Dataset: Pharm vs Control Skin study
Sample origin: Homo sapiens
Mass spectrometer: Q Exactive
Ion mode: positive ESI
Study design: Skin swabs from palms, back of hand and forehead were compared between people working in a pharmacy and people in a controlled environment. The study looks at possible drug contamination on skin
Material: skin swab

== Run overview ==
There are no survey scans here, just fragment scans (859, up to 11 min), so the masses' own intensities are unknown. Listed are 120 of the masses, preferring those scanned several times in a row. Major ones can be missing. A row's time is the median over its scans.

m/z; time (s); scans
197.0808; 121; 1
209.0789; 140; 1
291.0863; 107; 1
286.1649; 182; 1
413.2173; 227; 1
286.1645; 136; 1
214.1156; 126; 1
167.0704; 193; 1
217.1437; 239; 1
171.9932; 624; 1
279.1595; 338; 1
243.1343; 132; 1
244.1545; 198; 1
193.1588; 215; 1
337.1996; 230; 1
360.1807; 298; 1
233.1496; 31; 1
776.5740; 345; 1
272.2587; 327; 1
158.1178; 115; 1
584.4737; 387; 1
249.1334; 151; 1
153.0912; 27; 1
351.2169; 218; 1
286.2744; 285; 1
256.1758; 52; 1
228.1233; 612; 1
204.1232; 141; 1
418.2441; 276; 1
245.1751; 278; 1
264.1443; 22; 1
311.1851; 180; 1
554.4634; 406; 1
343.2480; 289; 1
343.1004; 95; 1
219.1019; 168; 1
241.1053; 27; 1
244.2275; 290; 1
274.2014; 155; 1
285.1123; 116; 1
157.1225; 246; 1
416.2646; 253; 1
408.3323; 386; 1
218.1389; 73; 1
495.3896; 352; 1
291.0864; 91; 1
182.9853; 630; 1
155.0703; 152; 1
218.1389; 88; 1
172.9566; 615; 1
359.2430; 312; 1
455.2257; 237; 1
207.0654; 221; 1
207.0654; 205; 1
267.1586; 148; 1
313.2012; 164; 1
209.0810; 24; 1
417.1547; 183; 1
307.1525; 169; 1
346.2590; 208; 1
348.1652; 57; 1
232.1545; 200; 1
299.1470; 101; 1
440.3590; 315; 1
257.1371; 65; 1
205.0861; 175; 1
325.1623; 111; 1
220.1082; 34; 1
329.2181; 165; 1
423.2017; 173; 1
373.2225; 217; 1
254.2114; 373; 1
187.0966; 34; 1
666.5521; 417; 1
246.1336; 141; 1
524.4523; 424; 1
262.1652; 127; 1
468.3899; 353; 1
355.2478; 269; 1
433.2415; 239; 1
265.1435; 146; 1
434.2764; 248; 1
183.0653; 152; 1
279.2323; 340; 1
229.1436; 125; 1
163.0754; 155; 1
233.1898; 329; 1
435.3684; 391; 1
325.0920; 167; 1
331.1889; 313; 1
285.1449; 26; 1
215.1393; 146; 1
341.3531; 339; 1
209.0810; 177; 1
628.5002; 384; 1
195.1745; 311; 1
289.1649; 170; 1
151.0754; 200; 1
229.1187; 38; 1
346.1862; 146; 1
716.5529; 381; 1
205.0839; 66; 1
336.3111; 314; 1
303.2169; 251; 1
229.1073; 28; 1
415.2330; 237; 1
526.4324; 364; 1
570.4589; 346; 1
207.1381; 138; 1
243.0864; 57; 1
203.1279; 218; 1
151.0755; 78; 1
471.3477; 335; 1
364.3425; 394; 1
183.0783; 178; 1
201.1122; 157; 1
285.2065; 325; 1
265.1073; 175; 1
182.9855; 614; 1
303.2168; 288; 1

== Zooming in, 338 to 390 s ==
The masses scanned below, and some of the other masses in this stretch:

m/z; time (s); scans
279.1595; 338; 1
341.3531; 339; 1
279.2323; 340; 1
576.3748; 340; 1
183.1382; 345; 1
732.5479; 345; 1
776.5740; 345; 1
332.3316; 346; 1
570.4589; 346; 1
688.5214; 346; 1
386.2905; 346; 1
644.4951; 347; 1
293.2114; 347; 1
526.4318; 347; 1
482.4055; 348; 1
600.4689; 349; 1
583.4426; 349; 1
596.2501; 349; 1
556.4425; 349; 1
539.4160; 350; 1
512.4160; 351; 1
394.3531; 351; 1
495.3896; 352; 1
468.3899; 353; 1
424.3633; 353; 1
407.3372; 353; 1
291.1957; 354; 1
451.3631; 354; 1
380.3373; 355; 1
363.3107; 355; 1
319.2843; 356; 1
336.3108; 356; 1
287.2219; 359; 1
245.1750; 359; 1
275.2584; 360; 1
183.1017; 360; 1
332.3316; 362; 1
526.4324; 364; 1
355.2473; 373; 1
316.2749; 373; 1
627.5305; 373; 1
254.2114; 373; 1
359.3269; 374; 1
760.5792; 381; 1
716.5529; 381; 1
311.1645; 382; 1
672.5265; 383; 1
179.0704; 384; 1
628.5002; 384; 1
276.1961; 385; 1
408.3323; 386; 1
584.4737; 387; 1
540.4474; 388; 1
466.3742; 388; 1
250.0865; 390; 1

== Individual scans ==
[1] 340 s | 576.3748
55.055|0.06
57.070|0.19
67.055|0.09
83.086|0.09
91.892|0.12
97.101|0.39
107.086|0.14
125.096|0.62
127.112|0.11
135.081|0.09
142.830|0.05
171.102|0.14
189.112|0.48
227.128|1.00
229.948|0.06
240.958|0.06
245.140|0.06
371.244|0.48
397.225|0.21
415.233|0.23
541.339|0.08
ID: Tentative composition C29H54NO10+.
Peaks: 541.339: C29H49O9+ loss of H2O + NH3 | 415.233: C21H35O8+ loss of C8H19NO2 | 371.244: C20H35O6+ | 245.140: C12H21O5+ | 227.128: C12H19O4+ | 189.112: C9H17O4+ | 171.102: C9H15O3+ | 135.081: C9H11O+ | 127.112: C8H15O+ | 125.096: C8H13O+ | 107.086: C8H11+ | 97.101: C7H13+ | 83.086: C6H11+ | 67.055: C5H7+ | 57.070: C4H9+ | 55.055: C4H7+

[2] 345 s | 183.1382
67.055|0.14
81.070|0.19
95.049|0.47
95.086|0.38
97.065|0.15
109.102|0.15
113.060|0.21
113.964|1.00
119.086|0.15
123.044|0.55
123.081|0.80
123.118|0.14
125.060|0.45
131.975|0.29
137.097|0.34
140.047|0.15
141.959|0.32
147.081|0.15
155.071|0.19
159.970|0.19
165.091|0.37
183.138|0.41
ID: Likely formula C11H18O2 ([M+H]+, ion C11H19O2+).
Peaks: 183.138: precursor | 137.097: C9H13O+ loss of C2H6O | 125.060: C7H9O2+ loss of C4H10 | 123.118: C9H15+ loss of C2H4O2 | 123.081: C8H11O+ loss of C3H8O | 119.086: C9H11+ | 113.060: C6H9O2+ loss of C5H10 | 109.102: C8H13+ loss of C3H6O2 | 97.065: C6H9O+ loss of C5H10O | 95.086: C7H11+ loss of C4H8O2 | 95.049: C6H7O+ loss of C5H12O | 81.070: C6H9+ loss of C5H10O2 | 67.055: C5H7+ loss of C6H12O2

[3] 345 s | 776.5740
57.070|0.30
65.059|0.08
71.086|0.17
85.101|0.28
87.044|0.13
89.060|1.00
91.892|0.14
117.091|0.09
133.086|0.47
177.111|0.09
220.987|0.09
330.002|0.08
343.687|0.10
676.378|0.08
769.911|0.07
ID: Likely formula C38H78O14 ([M+NH4]+, ion C38H82NO14+). Class: Organooxygen compounds.
Chance of each structure for C38H78O14 [M+NH4]+: CCCCCCCCCCCCOCCOCCOCCOCCOCCOCCOCCOCCOCCOCCOCCOCCOCCO, p=0.47 | other, p=0.53
Peaks: 133.086: C6H13O3+ | 117.091: C6H13O2+ | 89.060: C4H9O2+ | 87.044: C4H7O2+ | 85.101: C6H13+ | 71.086: C5H11+ | 57.070: C4H9+

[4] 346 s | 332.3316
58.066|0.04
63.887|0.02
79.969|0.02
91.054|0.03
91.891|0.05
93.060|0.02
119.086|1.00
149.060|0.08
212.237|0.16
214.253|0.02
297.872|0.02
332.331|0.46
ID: [M]+ of C23H42N; probably dodecyl-[(4-ethylphenyl)methyl]-dimethylazanium, CCCCCCCCCCCC[N+](C)(C)Cc1ccc(CC)cc1 or a near isomer.
Peaks: 332.331: precursor | 212.237: C14H30N+ loss of C9H12 | 119.086: C9H11+ | 58.066: C3H8N+

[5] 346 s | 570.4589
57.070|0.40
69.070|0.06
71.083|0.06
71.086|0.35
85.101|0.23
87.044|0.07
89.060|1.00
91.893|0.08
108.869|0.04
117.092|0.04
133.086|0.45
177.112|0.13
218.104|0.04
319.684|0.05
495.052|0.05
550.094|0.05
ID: [M+NH4]+ of C29H60O9; a weak lead is CCCCCCCCCCCCCOCCOCCOCCOCCOCCOCCOCCOCCO or something close to it.
Peaks: 218.104: C9H16NO5+ | 177.112: C8H17O4+ | 133.086: C6H13O3+ | 117.092: C6H13O2+ | 89.060: C4H9O2+ | 87.044: C4H7O2+ | 85.101: C6H13+ | 71.086: C5H11+ | 69.070: C5H9+ | 57.070: C4H9+

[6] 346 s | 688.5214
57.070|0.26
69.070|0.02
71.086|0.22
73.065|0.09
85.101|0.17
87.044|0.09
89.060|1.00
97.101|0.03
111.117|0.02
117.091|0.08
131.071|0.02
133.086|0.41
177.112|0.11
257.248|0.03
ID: [M+NH4]+ of C34H70O12; a weak lead is CCCCCCCCCCCCOCCOCCOCCOCCOCCOCCOCCOCCOCCOCCOCCO or something close to it.
Peaks: 177.112: C8H17O4+ | 133.086: C6H13O3+ | 117.091: C6H13O2+ | 89.060: C4H9O2+ | 87.044: C4H7O2+ | 85.101: C6H13+ | 73.065: C4H9O+ | 71.086: C5H11+ | 57.070: C4H9+

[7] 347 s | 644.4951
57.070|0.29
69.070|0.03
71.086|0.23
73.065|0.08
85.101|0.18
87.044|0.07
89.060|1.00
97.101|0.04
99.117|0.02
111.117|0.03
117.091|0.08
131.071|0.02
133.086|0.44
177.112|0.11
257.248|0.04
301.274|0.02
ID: [M+NH4]+ of C32H66O11; a weak lead is CCCCCCCCCCCCOCCOCCOCCOCCOCCOCCOCCOCCOCCOCCO or something close to it.
Peaks: 257.248: C16H33O2+ | 177.112: C8H17O4+ | 133.086: C6H13O3+ | 117.091: C6H13O2+ | 97.101: C7H13+ | 89.060: C4H9O2+ | 87.044: C4H7O2+ | 85.101: C6H13+ | 73.065: C4H9O+ | 71.086: C5H11+ | 57.070: C4H9+

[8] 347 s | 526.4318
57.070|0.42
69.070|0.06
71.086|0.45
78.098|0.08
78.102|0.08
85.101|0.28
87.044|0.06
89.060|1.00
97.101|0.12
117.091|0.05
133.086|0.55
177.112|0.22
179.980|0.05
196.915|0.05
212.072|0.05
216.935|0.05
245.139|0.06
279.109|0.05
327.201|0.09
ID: [M+NH4]+ of C27H56O8; a weak lead is CCCCCCCCCCCCCOCCOCCOCCOCCOCCOCCOCCO or something close to it.
Peaks: 327.201: C14H31O8+ loss of C13H29N | 245.139: C12H21O5+ | 117.091: C6H13O2+ | 97.101: C7H13+ | 87.044: C4H7O2+ | 85.101: C6H13+ | 71.086: C5H11+ | 69.070: C5H9+ | 57.070: C4H9+

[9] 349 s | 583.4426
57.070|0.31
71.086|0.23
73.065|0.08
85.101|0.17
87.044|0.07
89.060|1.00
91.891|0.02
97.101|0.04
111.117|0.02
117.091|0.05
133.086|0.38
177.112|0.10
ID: [M+H]+ of C30H62O10; probably Polidocanol, CCCCCCCCCCCCOCCOCCOCCOCCOCCOCCOCCOCCOCCO or a near isomer.
Peaks: 177.112: C8H17O4+ | 133.086: C6H13O3+ | 117.091: C6H13O2+ | 89.060: C4H9O2+ | 87.044: C4H7O2+ | 85.101: C6H13+ | 73.065: C4H9O+ | 71.086: C5H11+ | 57.070: C4H9+

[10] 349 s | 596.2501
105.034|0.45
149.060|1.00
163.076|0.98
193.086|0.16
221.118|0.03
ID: Likely formula C32H34O10 ([M+NH4]+, ion C32H38NO10+).
Peaks: 193.086: C11H13O3+ | 163.076: C10H11O2+ | 149.060: C9H9O2+ | 105.034: C7H5O+

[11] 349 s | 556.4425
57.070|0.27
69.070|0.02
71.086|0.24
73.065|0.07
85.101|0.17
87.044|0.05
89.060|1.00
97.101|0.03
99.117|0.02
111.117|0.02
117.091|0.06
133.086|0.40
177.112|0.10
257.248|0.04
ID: [M+NH4]+ of C28H58O9; probably Octaethylene glycol monododecyl ether, CCCCCCCCCCCCOCCOCCOCCOCCOCCOCCOCCOCCO or a near isomer.
Peaks: 177.112: C8H17O4+ | 133.086: C6H13O3+ | 117.091: C6H13O2+ | 89.060: C4H9O2+ | 87.044: C4H7O2+ | 85.101: C6H13+ | 73.065: C4H9O+ | 71.086: C5H11+ | 57.070: C4H9+

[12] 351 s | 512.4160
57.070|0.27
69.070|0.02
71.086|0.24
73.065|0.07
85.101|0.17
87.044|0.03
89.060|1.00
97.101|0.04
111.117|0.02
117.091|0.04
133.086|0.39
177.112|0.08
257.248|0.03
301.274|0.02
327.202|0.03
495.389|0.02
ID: [M+NH4]+ of C26H54O8; a weak lead is Dodecylheptaglycol, CCCCCCCCCCCCOCCOCCOCCOCCOCCOCCOCCO or something close to it.
Peaks: 177.112: C8H17O4+ | 133.086: C6H13O3+ | 89.060: C4H9O2+ | 85.101: C6H13+ | 73.065: C4H9O+ | 71.086: C5H11+ | 57.070: C4H9+

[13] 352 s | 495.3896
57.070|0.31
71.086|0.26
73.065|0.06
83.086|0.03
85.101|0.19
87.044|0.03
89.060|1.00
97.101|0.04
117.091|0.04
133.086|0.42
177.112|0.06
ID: Comes out with scan 12, and together they fit one molecule, C26H54O8, as [M+NH4]+ there and [M+H]+ here. [M+H]+ of C26H54O8; a weak lead is Dodecylheptaglycol, CCCCCCCCCCCCOCCOCCOCCOCCOCCOCCOCCO or something close to it.
Peaks: 177.112: C8H17O4+ | 133.086: C6H13O3+ | 89.060: C4H9O2+ | 85.101: C6H13+ | 73.065: C4H9O+ | 71.086: C5H11+ | 57.070: C4H9+

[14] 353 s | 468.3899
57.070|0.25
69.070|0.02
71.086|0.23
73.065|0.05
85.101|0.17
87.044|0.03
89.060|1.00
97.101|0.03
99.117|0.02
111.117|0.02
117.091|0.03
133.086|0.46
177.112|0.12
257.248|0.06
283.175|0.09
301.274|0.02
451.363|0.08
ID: [M+NH4]+ of C24H50O7; a weak lead is Hexaethylene glycol monododecyl ether, CCCCCCCCCCCCOCCOCCOCCOCCOCCOCCO or something close to it.
Peaks: 451.363: C24H51O7+ loss of NH3 | 283.175: C12H27O7+ loss of C12H27N | 257.248: C16H33O2+ | 85.101: C6H13+ | 73.065: C4H9O+ | 71.086: C5H11+ | 57.070: C4H9+

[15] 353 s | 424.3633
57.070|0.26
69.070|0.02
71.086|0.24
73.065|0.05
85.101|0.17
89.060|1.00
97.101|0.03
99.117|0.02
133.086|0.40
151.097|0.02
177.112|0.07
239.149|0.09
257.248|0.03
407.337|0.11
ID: [M+NH4]+ of C22H46O6; a weak lead is Laureth-5, CCCCCCCCCCCCOCCOCCOCCOCCOCCO or something close to it.
Peaks: 407.337: C22H47O6+ loss of NH3 | 239.149: C10H23O6+ loss of C12H27N | 85.101: C6H13+ | 73.065: C4H9O+ | 71.086: C5H11+ | 57.070: C4H9+

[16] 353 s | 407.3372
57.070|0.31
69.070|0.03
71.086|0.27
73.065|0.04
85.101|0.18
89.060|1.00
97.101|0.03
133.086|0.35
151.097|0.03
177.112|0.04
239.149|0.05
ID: Appears at about the same time as scan 15, and the two masses fit one molecule, C22H46O6, as [M+NH4]+ there and [M+H]+ here. So this ion is probably C22H47O6+.
Peaks: 239.149: C10H23O6+ loss of C12H24 | 85.101: C6H13+ | 71.086: C5H11+ | 57.070: C4H9+

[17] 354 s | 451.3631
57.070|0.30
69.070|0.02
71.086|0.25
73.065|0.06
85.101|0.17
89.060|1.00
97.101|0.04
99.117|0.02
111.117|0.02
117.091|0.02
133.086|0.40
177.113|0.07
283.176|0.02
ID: Appears at about the same time as scan 14, and the two masses fit one molecule, C24H50O7, as [M+NH4]+ there and [M+H]+ here. [M+H]+ of C24H50O7; a weak lead is Hexaethylene glycol monododecyl ether, CCCCCCCCCCCCOCCOCCOCCOCCOCCOCCO or something close to it.
Peaks: 85.101: C6H13+ | 73.065: C4H9O+ | 71.086: C5H11+ | 57.070: C4H9+

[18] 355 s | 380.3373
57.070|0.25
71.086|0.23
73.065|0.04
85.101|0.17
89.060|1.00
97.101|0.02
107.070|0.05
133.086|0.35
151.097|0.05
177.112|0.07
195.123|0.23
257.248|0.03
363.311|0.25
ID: [M+NH4]+ of C20H42O5; probably 3,6,9,12-Tetraoxatetracosan-1-ol, CCCCCCCCCCCCOCCOCCOCCOCCO or a near isomer.
Peaks: 363.311: C20H43O5+ loss of NH3 | 195.123: C8H19O5+ loss of C12H27N | 151.097: C6H15O4+ | 107.070: C4H11O3+ | 85.101: C6H13+ | 71.086: C5H11+ | 57.070: C4H9+

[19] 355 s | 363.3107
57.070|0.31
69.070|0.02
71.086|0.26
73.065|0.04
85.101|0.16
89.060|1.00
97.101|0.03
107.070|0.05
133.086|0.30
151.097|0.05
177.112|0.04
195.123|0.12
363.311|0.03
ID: Appears at about the same time as scan 18, and together they fit one molecule, C20H42O5, as [M+NH4]+ there and [M+H]+ here. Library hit: 3,6,9,12-Tetraoxatetracosan-1-ol; C20H42O5; [M+H]+; CCCCCCCCCCCCOCCOCCOCCOCCO. The spectrum does not place double bonds or branches.
Peaks: 363.311: precursor | 195.123: C8H19O5+ loss of C12H24 | 151.097: C6H15O4+ | 107.070: C4H11O3+ | 97.101: C7H13+ | 85.101: C6H13+ | 73.065: C4H9O+ | 71.086: C5H11+ | 69.070: C5H9+ | 57.070: C4H9+

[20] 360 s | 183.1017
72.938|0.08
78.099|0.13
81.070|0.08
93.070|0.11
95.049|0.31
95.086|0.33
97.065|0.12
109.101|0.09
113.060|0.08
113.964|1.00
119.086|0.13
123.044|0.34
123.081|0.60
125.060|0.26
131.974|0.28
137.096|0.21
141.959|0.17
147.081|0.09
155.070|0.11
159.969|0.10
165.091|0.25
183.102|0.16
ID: Likely formula C10H14O3 ([M+H]+, ion C10H15O3+).
Peaks: 183.102: precursor | 165.091: C10H13O2+ loss of H2O | 155.070: C8H11O3+ loss of C2H4 | 147.081: C10H11O+ loss of 2 H2O | 137.096: C9H13O+ loss of CH2O2 | 125.060: C7H9O2+ loss of C3H6O | 123.081: C8H11O+ loss of C2H4O2 | 123.044: C7H7O2+ loss of C3H8O | 119.086: C9H11+ loss of CH2O2 + H2O | 113.060: C6H9O2+ loss of C4H6O | 109.101: C8H13+ loss of C2H2O3 | 97.065: C6H9O+ loss of C4H6O2 | 95.086: C7H11+ loss of C3H4O3 | 95.049: C6H7O+ loss of C4H8O2 | 93.070: C7H9+ loss of C3H6O3 | 81.070: C6H9+ loss of C4H6O3

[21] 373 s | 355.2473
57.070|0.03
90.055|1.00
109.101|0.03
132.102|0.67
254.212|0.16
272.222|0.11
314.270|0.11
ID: Tentative composition C20H35O5+. Another ion of the same compound would help confirm this. Much of the strong signal is not assigned to this ion.

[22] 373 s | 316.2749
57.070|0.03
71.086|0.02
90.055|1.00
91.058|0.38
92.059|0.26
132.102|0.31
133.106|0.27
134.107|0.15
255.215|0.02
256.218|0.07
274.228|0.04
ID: Low-mass fragments fit 90.055 C3H8NO2+.

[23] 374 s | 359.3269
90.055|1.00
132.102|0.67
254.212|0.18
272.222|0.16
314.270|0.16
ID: Likely formula C20H39NO3 ([M+NH4]+, ion C20H43N2O3+). Class: Carboxylic acids and derivatives.
Peaks: 314.270: C18H36NO3+ loss of C2H7N | 272.222: C15H30NO3+ loss of C5H13N | 132.102: C6H14NO2+ | 90.055: C3H8NO2+

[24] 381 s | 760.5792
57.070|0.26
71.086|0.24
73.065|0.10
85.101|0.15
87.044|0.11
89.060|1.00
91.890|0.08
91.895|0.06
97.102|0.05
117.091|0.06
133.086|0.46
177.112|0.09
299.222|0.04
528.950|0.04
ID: [M+NH4]+ of C38H78O13; a weak lead is CCCCCCCCCCCCCCOCCOCCOCCOCCOCCOCCOCCOCCOCCOCCOCCOCCO or something close to it.
Peaks: 299.222: C17H31O4+ | 177.112: C8H17O4+ | 133.086: C6H13O3+ | 117.091: C6H13O2+ | 97.102: C7H13+ | 89.060: C4H9O2+ | 87.044: C4H7O2+ | 85.101: C6H13+ | 73.065: C4H9O+ | 71.086: C5H11+ | 57.070: C4H9+

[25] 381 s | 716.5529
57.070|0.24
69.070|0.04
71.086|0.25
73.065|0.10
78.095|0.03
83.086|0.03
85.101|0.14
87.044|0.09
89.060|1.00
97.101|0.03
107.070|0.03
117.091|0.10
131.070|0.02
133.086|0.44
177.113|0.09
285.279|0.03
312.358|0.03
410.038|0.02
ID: [M+NH4]+ of C36H74O12; a weak lead is CCCCCCCCCCCCCCOCCOCCOCCOCCOCCOCCOCCOCCOCCOCCOCCO or something close to it. Class: Organooxygen compounds.
Peaks: 177.113: C8H17O4+ | 133.086: C6H13O3+ | 117.091: C6H13O2+ | 89.060: C4H9O2+ | 87.044: C4H7O2+ | 85.101: C6H13+ | 73.065: C4H9O+ | 71.086: C5H11+ | 57.070: C4H9+

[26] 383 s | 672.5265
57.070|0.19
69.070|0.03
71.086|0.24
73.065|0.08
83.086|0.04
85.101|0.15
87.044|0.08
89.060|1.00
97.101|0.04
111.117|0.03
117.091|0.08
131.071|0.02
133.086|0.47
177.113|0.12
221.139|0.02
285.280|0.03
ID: [M+NH4]+ of C34H70O11; a weak lead is CCCCCCCCCCCCCCOCCOCCOCCOCCOCCOCCOCCOCCOCCOCCO or something close to it.
Peaks: 177.113: C8H17O4+ | 133.086: C6H13O3+ | 117.091: C6H13O2+ | 97.101: C7H13+ | 89.060: C4H9O2+ | 87.044: C4H7O2+ | 85.101: C6H13+ | 83.086: C6H11+ | 73.065: C4H9O+ | 71.086: C5H11+ | 57.070: C4H9+

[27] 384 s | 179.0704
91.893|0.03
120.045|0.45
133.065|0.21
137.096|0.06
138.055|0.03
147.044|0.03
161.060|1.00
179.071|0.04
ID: [M+H]+ of C10H10O3; a weak lead is 4-Methoxycinnamic acid, COc1ccc(C=CC(=O)O)cc1 or something close to it.
Chance of each structure for C10H10O3 [M+H]+: 4-Methoxycinnamic acid, COc1ccc(C=CC(=O)O)cc1, p=0.16 | 3-Methoxycinnamic acid, COc1cccc(C=CC(=O)O)c1, p=0.04 | other, p=0.80
Peaks: 179.071: precursor | 161.060: C10H9O2+ loss of H2O | 133.065: C9H9O+ loss of CH2O2

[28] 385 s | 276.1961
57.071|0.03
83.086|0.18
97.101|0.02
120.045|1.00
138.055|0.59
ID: [M+H]+ of C17H25NO2; best candidate, uncertain: Menthyl anthranilate, CC1CCC(C(C)C)C(OC(=O)c2ccccc2N)C1.
Chance of each structure for C17H25NO2 [M+H]+: Menthyl anthranilate, CC1CCC(C(C)C)C(OC(=O)c2ccccc2N)C1, p=0.69 | Citronellyl anthranilate, CC(C)=CCCC(C)CCOC(=O)c1ccccc1N, p=0.15 | other, p=0.16
Peaks: 138.055: C7H8NO2+ loss of C10H18 | 120.045: C7H6NO+ loss of C10H20O | 83.086: C6H11+ loss of C11H15NO2

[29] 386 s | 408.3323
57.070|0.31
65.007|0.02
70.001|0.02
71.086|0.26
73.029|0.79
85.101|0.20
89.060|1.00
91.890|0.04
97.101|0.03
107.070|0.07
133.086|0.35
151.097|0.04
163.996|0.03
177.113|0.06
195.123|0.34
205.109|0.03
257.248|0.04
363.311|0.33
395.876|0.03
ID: [M+NH4]+ of C21H42O6; a weak lead is 2-[2-[2-(2-dodecoxyethoxy)ethoxy]ethoxy]ethyl formate, CCCCCCCCCCCCOCCOCCOCCOCCOC=O or something close to it. Class: Carboxylic acids and derivatives.
Peaks: 363.311: C20H43O5+ loss of CH3NO | 195.123: C8H19O5+ | 107.070: C4H11O3+ | 85.101: C6H13+ | 73.029: C3H5O2+ | 71.086: C5H11+ | 57.070: C4H9+

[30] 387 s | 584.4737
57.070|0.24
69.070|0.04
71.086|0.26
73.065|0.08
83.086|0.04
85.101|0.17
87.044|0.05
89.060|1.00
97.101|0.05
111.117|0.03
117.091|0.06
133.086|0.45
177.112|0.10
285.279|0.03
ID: [M+NH4]+ of C30H62O9; a weak lead is CCCCCCCCCCCCCCOCCOCCOCCOCCOCCOCCOCCOCCO or something close to it.
Peaks: 177.112: C8H17O4+ | 133.086: C6H13O3+ | 117.091: C6H13O2+ | 97.101: C7H13+ | 89.060: C4H9O2+ | 87.044: C4H7O2+ | 85.101: C6H13+ | 83.086: C6H11+ | 73.065: C4H9O+ | 71.086: C5H11+ | 57.070: C4H9+

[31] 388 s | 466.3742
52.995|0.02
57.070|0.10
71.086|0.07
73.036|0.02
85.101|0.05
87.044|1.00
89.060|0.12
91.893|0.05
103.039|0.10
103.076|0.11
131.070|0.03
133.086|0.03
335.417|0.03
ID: Tentative composition C24H52NO7+.
Chance of each structure for C24H48O7 [M+NH4]+: CCCCCCCCCCCCCCOCCOCCOCCOCCOCC(=O)O, p=0.26 | CCCCCCCCCCCCOCCOCCOCCOCCOCCOC(C)=O, p=0.05 | other, p=0.69
Peaks: 103.076: C5H11O2+ | 103.039: C4H7O3+ | 87.044: C4H7O2+ | 85.101: C6H13+ | 71.086: C5H11+ | 57.070: C4H9+

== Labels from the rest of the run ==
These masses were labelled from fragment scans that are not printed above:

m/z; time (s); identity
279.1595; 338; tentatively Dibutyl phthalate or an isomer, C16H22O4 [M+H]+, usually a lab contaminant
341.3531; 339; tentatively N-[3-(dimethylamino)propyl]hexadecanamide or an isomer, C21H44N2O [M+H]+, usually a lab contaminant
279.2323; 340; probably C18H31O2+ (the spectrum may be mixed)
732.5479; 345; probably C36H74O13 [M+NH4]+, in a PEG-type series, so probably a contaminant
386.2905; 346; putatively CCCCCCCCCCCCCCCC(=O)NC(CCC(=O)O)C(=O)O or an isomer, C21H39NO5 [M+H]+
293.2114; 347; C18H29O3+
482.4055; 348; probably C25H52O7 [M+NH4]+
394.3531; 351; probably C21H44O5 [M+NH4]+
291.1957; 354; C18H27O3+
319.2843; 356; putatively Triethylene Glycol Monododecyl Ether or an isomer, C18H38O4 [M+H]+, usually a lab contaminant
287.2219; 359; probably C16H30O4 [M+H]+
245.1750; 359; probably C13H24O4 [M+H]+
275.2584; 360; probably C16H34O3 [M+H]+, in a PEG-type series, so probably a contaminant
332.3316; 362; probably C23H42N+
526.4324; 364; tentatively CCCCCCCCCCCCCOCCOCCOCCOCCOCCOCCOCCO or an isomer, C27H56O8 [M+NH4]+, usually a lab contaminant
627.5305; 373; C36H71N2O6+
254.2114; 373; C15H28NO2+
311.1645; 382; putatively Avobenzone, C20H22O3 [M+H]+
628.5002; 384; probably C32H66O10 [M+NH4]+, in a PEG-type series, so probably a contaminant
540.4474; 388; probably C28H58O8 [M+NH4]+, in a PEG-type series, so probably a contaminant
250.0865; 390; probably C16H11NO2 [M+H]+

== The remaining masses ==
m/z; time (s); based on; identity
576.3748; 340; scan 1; tentatively C29H54NO10+
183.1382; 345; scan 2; probably C11H18O2 [M+H]+
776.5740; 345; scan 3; probably C38H78O14 [M+NH4]+, in a PEG-type series, so probably a contaminant
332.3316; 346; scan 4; likely dodecyl-[(4-ethylphenyl)methyl]-dimethylazanium or an isomer, C23H42N [M]+, usually a lab contaminant
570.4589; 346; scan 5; tentatively CCCCCCCCCCCCCOCCOCCOCCOCCOCCOCCOCCOCCO or an isomer, C29H60O9 [M+NH4]+, usually a lab contaminant
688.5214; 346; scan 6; tentatively CCCCCCCCCCCCOCCOCCOCCOCCOCCOCCOCCOCCOCCOCCOCCO or an isomer, C34H70O12 [M+NH4]+, usually a lab contaminant
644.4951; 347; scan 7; tentatively CCCCCCCCCCCCOCCOCCOCCOCCOCCOCCOCCOCCOCCOCCO or an isomer, C32H66O11 [M+NH4]+, usually a lab contaminant
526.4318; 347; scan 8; tentatively CCCCCCCCCCCCCOCCOCCOCCOCCOCCOCCOCCO or an isomer, C27H56O8 [M+NH4]+, usually a lab contaminant
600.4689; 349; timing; probably [M+NH4]+ of the molecule that gives 583.4426 (likely Polidocanol or an isomer), usually a lab contaminant
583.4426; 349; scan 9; likely Polidocanol or an isomer, C30H62O10 [M+H]+, usually a lab contaminant
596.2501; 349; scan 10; probably C32H34O10 [M+NH4]+
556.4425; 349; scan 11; likely Octaethylene glycol monododecyl ether or an isomer, C28H58O9 [M+NH4]+, usually a lab contaminant
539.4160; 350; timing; probably [M+H]+ of the molecule that gives 556.4425 (likely Octaethylene glycol monododecyl ether or an isomer), usually a lab contaminant
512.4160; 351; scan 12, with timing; probably [M+NH4]+ of the molecule that gives 495.3896 (tentatively Dodecylheptaglycol or an isomer), usually a lab contaminant
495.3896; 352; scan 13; tentatively Dodecylheptaglycol or an isomer, C26H54O8 [M+H]+, usually a lab contaminant
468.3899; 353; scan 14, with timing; probably [M+NH4]+ of the molecule that gives 451.3631 (tentatively Hexaethylene glycol monododecyl ether or an isomer), usually a lab contaminant
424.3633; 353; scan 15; tentatively Laureth-5 or an isomer, C22H46O6 [M+NH4]+, usually a lab contaminant
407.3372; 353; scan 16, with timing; probably [M+H]+ of the molecule that gives 424.3633 (tentatively Laureth-5 or an isomer), usually a lab contaminant
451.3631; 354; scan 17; tentatively Hexaethylene glycol monododecyl ether or an isomer, C24H50O7 [M+H]+, usually a lab contaminant
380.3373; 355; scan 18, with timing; probably [M+NH4]+ of the molecule that gives 363.3107 (putatively 3,6,9,12-Tetraoxatetracosan-1-ol or an isomer), usually a lab contaminant
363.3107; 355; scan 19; putatively 3,6,9,12-Tetraoxatetracosan-1-ol or an isomer, C20H42O5 [M+H]+, usually a lab contaminant
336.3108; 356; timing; probably [M+NH4]+ of the molecule that gives 319.2843 (putatively Triethylene Glycol Monododecyl Ether or an isomer), usually a lab contaminant
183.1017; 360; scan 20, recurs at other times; probably C10H14O3 [M+H]+ (perhaps background, or a peak's tail)
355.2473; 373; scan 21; tentatively C20H35O5+ (the spectrum may be mixed)
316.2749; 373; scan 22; unlabelled
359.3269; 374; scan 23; probably C20H39NO3 [M+NH4]+
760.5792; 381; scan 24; tentatively CCCCCCCCCCCCCCOCCOCCOCCOCCOCCOCCOCCOCCOCCOCCOCCOCCO or an isomer, C38H78O13 [M+NH4]+, usually a lab contaminant
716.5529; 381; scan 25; tentatively CCCCCCCCCCCCCCOCCOCCOCCOCCOCCOCCOCCOCCOCCOCCOCCO or an isomer, C36H74O12 [M+NH4]+, usually a lab contaminant
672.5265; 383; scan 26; tentatively CCCCCCCCCCCCCCOCCOCCOCCOCCOCCOCCOCCOCCOCCOCCO or an isomer, C34H70O11 [M+NH4]+, usually a lab contaminant
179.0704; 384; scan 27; tentatively 4-Methoxycinnamic acid or an isomer, C10H10O3 [M+H]+
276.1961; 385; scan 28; tentatively Menthyl anthranilate, C17H25NO2 [M+H]+
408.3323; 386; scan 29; tentatively 2-[2-[2-(2-dodecoxyethoxy)ethoxy]ethoxy]ethyl formate or an isomer, C21H42O6 [M+NH4]+, usually a lab contaminant
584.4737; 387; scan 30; tentatively CCCCCCCCCCCCCCOCCOCCOCCOCCOCCOCCOCCOCCO or an isomer, C30H62O9 [M+NH4]+, usually a lab contaminant
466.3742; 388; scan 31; tentatively C24H52NO7+

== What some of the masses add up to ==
- At 349 s, 2 masses probably come from one molecule, likely Polidocanol or an isomer (C30H62O10), usually a lab contaminant: 583.4426 [M+H]+ and 600.4689 [M+NH4]+.
- At 349 s, 2 masses probably come from one molecule, likely Octaethylene glycol monododecyl ether or an isomer (C28H58O9), usually a lab contaminant: 556.4425 [M+NH4]+ and 539.4160 [M+H]+.
- At 352 s, 2 masses probably come from one molecule, tentatively Dodecylheptaglycol or an isomer (C26H54O8), usually a lab contaminant: 495.3896 [M+H]+ and 512.4160 [M+NH4]+.
- At 353 s, 2 masses probably come from one molecule, tentatively Laureth-5 or an isomer (C22H46O6), usually a lab contaminant: 424.3633 [M+NH4]+ and 407.3372 [M+H]+.
- At 354 s, 2 masses probably come from one molecule, tentatively Hexaethylene glycol monododecyl ether or an isomer (C24H50O7), usually a lab contaminant: 451.3631 [M+H]+ and 468.3899 [M+NH4]+.
- At 355 s, 2 masses probably come from one molecule, putatively 3,6,9,12-Tetraoxatetracosan-1-ol or an isomer (C20H42O5), usually a lab contaminant: 363.3107 [M+H]+ and 380.3373 [M+NH4]+.
- At 356 s, 2 masses probably come from one molecule, putatively Triethylene Glycol Monododecyl Ether or an isomer (C18H38O4), usually a lab contaminant: 319.2843 [M+H]+ and 336.3108 [M+NH4]+.